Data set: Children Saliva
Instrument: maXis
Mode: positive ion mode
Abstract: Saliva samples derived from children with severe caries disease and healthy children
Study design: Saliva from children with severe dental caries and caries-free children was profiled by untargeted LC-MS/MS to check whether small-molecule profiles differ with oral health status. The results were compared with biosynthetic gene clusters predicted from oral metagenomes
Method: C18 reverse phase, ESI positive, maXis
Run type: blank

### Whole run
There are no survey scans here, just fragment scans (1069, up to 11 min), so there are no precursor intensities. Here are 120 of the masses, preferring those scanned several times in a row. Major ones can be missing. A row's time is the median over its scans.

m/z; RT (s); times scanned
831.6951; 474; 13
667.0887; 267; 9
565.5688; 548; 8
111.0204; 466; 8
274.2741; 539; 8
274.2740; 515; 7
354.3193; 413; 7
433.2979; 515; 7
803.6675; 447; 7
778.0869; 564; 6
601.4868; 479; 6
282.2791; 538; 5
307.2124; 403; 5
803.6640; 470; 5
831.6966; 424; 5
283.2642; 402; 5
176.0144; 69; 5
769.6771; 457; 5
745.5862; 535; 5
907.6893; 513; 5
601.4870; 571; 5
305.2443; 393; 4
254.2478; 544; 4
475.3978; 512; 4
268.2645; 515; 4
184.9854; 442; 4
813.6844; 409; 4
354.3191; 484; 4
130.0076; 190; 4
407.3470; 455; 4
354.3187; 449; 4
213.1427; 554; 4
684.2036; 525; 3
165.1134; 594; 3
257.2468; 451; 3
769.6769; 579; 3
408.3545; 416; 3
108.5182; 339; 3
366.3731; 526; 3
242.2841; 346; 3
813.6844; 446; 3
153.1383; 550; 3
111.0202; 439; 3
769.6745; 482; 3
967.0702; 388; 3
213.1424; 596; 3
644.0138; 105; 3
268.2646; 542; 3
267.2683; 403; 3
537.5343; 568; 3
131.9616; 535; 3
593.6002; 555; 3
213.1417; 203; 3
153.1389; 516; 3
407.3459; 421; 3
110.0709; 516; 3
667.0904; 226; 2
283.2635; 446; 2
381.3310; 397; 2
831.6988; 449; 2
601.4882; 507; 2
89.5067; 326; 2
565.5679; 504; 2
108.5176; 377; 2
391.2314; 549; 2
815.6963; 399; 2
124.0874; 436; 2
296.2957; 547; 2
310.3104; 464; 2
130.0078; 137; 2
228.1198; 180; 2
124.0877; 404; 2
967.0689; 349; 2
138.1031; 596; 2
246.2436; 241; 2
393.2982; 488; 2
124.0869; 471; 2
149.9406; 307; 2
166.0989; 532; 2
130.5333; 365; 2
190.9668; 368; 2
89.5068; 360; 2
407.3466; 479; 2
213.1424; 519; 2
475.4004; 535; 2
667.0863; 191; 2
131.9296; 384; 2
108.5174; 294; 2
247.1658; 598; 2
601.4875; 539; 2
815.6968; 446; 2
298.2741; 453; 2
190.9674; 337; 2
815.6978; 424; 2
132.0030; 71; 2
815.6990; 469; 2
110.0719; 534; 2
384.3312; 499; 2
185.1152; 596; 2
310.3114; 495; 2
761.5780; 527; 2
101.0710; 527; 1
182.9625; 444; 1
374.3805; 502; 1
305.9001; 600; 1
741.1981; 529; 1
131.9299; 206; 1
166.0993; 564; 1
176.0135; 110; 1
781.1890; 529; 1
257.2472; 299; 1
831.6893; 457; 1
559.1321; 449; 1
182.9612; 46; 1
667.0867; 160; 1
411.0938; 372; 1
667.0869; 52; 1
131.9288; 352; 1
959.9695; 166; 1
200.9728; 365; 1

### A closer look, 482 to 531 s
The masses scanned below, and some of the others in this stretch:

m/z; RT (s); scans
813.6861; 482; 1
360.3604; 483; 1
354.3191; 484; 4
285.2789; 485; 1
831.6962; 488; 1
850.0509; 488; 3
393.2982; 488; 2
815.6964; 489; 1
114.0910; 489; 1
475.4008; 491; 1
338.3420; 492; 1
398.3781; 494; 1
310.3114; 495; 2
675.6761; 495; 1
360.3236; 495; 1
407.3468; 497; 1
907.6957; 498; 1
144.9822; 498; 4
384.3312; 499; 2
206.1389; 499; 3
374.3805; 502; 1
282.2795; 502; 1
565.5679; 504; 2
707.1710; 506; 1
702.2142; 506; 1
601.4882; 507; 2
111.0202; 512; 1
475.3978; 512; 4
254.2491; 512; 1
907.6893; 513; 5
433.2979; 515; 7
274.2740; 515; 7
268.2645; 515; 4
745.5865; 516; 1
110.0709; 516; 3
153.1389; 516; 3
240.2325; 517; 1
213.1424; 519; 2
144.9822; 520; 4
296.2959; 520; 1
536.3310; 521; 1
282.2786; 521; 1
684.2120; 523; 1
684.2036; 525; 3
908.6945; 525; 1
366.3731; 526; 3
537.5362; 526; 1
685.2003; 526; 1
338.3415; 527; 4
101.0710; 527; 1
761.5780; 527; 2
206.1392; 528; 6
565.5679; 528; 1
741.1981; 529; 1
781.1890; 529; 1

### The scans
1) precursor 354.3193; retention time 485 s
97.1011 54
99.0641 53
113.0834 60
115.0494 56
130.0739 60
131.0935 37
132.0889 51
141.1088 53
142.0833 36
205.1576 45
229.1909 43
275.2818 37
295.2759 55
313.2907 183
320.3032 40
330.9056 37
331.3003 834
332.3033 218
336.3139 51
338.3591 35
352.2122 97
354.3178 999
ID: No formula scored well. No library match.

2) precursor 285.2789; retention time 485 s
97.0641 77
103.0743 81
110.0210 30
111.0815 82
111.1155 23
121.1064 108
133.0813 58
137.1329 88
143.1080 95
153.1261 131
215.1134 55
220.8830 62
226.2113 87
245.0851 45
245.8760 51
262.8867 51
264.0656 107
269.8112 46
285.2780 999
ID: Likely formula C18H36O2 ([M+H]+, ion C18H37O2+).

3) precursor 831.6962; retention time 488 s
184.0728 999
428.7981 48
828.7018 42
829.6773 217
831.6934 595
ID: Likely formula C47H95N2O7P ([M+H]+, ion C47H96N2O7P+). Class: Glycerophospholipids.
Peaks:
- 184.0728 C5H15NO4P+
- 831.6934 C47H96N2O7P+ precursor

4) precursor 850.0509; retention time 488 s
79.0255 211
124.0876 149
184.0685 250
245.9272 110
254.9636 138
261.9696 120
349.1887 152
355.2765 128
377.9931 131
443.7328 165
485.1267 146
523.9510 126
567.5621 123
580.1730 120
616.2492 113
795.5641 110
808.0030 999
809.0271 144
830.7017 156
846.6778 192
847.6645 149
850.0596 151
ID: Neutral losses: C3H6 to 808.0030. No formula scored well. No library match.

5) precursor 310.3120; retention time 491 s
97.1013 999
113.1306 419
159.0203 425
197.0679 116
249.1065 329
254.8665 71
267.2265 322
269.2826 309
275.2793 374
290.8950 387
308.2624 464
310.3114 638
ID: Ion formula probably C20H40NO+. A better scan would help confirm this.

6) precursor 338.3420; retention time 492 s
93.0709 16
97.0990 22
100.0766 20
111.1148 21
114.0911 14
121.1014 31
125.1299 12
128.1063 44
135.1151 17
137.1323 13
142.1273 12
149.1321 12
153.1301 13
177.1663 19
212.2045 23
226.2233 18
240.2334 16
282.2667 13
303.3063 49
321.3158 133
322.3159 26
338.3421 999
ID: Probably FA 22:1 amide, C22H43NO, as [M+H]+.
Peaks:
- 93.0709 C7H9+
- 100.0766 C5H10NO+
- 114.0911 C6H12NO+
- 121.1014 C9H13+
- 128.1063 C7H14NO+
- 137.1323 C10H17+
- 149.1321 C11H17+
- 240.2334 C15H30NO+ loss of C7H14
- 303.3063 C22H39+ loss of H2O + NH3
- 321.3158 C22H41O+ loss of NH3
- 338.3421 C22H44NO+ precursor

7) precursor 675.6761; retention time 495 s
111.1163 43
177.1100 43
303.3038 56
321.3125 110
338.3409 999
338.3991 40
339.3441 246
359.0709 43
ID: Ion formula probably C44H87N2O2+.
Peaks:
- 111.1163 C8H15+
- 303.3038 C22H39+
- 338.3409 C22H44NO+

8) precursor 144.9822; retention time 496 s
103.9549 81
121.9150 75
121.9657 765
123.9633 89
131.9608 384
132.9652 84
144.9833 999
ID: Likely inorganic or metal-containing ion.

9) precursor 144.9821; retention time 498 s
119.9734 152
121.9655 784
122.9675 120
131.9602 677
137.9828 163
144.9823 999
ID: Ion formula probably C2H7ClO3P+. A better scan would help confirm this. Some main peaks are unassigned, so the spectrum may be mixed.

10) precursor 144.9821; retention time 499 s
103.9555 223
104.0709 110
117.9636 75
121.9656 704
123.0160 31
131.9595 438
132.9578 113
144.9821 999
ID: Likely inorganic or metal-containing ion.

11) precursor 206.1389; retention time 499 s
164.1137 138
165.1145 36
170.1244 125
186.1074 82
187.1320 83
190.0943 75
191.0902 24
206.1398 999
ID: Ion formula C9H20NO4+; adduct and structure open. A better scan would help confirm this.

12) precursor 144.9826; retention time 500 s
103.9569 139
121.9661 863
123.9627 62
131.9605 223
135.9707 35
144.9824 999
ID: Likely inorganic or metal-containing ion.

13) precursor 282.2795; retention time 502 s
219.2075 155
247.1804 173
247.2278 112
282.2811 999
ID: Ion formula probably C18H36NO+. Possibly formed in the source.

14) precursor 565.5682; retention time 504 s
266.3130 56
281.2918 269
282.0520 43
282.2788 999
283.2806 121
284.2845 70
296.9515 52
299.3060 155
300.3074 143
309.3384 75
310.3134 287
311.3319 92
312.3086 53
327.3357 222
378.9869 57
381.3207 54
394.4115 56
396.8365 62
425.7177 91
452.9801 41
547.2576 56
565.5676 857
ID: [M+H]+ of C36H72N2O2; probably N-[2-(hexadecanoylamino)ethyl]octadecanamide, CCCCCCCCCCCCCCCCCC(=O)NCCNC(=O)CCCCCCCCCCCCCCC or a near isomer. Class: Fatty Acyls. A better scan would help confirm this.
Peaks:
- 282.2788 C18H36NO+
- 299.3060 C18H39N2O+
- 311.3319 C21H43O+
- 327.3357 C20H43N2O+
- 565.5676 C36H73N2O2+ precursor

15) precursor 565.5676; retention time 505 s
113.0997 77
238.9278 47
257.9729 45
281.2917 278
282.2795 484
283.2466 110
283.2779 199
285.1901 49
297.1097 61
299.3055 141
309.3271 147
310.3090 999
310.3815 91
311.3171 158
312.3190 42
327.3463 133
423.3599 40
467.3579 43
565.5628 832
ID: Ion formula probably C36H73N2O2+.
Peaks:
- 282.2795 C18H36NO+
- 299.3055 C18H39N2O+
- 309.3271 C20H41N2+
- 310.3090 C20H40NO+
- 565.5628 C36H73N2O2+ precursor
Chance of each structure for C36H72N2O2 [M+H]+:
- 0.36 N-[2-(hexadecanoylamino)ethyl]octadecanamide, CCCCCCCCCCCCCCCCCC(=O)NCCNC(=O)CCCCCCCCCCCCCCC
- 0.07 N-[4-(hexadecanoylamino)butyl]hexadecanamide, CCCCCCCCCCCCCCCC(=O)NCCCCNC(=O)CCCCCCCCCCCCCCC
- 0.57 none of these

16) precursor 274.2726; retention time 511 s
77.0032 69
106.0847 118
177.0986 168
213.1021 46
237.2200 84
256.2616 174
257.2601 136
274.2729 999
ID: Ion formula probably C16H36NO2+. A better scan would help confirm this.

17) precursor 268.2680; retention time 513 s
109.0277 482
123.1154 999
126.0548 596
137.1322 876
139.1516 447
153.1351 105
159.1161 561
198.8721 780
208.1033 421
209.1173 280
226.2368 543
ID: No formula scored well. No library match.

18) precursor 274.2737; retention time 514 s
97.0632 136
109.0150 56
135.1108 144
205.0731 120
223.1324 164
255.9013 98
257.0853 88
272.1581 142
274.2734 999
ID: Ion formula probably C16H36NO2+. A better scan would help confirm this.

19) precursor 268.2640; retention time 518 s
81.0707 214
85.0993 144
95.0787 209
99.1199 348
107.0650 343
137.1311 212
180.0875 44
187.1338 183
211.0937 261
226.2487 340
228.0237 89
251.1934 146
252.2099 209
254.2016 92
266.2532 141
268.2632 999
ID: Ion formula probably C17H34NO+. A better scan would help confirm this. Some main peaks are unassigned, so the spectrum may be mixed.

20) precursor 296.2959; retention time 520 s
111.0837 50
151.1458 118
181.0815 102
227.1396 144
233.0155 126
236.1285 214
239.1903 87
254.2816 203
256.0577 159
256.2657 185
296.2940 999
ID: Ion formula probably C19H38NO+. A better scan would help confirm this.

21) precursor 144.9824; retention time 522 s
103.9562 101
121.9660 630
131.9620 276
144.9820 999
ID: Likely inorganic or metal-containing ion.

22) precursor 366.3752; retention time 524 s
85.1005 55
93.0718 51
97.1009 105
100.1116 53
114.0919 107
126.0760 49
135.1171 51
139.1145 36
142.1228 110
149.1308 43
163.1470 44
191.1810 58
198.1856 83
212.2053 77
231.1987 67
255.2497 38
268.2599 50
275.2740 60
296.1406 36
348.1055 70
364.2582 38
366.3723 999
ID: Ion formula probably C24H48NO+. A better scan would help confirm this.

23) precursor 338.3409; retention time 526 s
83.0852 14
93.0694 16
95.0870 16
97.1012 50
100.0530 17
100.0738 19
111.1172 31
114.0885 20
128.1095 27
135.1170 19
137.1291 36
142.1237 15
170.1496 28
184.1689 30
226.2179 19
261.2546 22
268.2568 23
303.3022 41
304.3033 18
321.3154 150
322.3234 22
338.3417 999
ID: Probably FA 22:1 amide, C22H43NO, as [M+H]+.
Peaks:
- 83.0852 C6H11+
- 93.0694 C7H9+
- 97.1012 C7H13+
- 111.1172 C8H15+
- 135.1170 C10H15+
- 184.1689 C11H22NO+
- 226.2179 C14H28NO+
- 321.3154 C22H41O+ loss of NH3
- 338.3417 C22H44NO+ precursor

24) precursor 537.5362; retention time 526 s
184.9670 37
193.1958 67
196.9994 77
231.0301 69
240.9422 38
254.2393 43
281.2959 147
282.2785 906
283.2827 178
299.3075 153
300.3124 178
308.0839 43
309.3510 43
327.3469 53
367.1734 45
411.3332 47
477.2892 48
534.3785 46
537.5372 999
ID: Likely formula C34H68N2O2 ([M+H]+, ion C34H69N2O2+). A better scan would help confirm this.
Peaks:
- 193.1958 C14H25+
- 281.2959 C18H37N2+
- 282.2785 C18H36NO+
- 299.3075 C18H39N2O+
- 309.3510 C22H45+
- 537.5372 C34H69N2O2+ precursor
Chance of each structure for C34H68N2O2 [M+H]+:
- 0.21 N-[2-(hexadecanoylamino)ethyl]hexadecanamide, CCCCCCCCCCCCCCCC(=O)NCCNC(=O)CCCCCCCCCCCCCCC
- 0.03 2-hexyl-N-[2-(2-hexyldecanoylamino)ethyl]decanamide, CCCCCCCCC(CCCCCC)C(=O)NCCNC(=O)C(CCCCCC)CCCCCCCC
- 0.76 none of these

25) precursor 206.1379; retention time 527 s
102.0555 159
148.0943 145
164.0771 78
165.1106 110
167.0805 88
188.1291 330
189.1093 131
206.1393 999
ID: Ion formula probably C9H20NO4+.

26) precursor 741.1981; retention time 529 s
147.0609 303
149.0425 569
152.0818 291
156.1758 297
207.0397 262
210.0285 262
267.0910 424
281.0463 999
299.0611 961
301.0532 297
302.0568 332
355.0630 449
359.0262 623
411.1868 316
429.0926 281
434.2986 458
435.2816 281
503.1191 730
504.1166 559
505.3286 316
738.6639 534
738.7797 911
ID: Likely siloxane background ion. A better scan would help confirm this.

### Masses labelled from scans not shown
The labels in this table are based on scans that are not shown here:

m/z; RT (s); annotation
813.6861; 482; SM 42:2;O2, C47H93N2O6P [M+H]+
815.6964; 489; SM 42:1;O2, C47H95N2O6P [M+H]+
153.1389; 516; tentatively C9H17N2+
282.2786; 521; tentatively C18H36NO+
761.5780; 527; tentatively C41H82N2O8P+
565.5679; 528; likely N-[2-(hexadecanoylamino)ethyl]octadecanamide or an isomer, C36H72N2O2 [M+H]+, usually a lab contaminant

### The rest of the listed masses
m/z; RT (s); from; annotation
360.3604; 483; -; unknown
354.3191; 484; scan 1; unknown
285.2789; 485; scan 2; probably C18H36O2 [M+H]+
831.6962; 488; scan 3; probably C47H95N2O7P [M+H]+
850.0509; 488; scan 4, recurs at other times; unknown (perhaps background, or a peak's tail)
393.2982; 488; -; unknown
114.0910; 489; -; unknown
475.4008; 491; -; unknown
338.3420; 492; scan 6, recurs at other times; likely FA 22:1 amide, C22H43NO [M+H]+, usually a lab contaminant (perhaps background, or a peak's tail)
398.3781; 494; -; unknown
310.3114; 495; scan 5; tentatively C20H40NO+
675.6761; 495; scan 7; tentatively C44H87N2O2+
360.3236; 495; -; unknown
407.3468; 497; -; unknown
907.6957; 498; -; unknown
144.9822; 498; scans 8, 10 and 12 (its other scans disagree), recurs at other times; probably an inorganic or metal-containing ion (perhaps background, or a peak's tail)
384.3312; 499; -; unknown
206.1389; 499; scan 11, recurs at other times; probably C9H20NO4+ (perhaps background, or a peak's tail)
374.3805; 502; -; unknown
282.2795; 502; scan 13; tentatively C18H36NO+
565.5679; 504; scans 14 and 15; likely N-[2-(hexadecanoylamino)ethyl]octadecanamide or an isomer, C36H72N2O2 [M+H]+, usually a lab contaminant
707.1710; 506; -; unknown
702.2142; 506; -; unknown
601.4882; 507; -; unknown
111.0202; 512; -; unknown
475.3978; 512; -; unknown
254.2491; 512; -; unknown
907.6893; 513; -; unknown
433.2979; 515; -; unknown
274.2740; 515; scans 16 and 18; tentatively C16H36NO2+
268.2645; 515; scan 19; tentatively C17H34NO+ (the spectrum may be mixed)
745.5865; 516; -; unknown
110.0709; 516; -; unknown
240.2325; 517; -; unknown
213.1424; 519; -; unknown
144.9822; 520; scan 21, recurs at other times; probably an inorganic or metal-containing ion (perhaps background, or a peak's tail)
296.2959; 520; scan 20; tentatively C19H38NO+
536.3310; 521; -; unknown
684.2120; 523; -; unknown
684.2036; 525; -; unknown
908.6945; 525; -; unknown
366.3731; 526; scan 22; tentatively C24H48NO+
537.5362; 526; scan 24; probably C34H68N2O2 [M+H]+
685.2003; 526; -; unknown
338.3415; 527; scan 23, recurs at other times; likely FA 22:1 amide, C22H43NO [M+H]+, usually a lab contaminant (perhaps background, or a peak's tail)
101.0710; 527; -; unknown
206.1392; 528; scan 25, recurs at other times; tentatively C9H20NO4+ (perhaps background, or a peak's tail)
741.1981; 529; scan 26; probably a siloxane background ion
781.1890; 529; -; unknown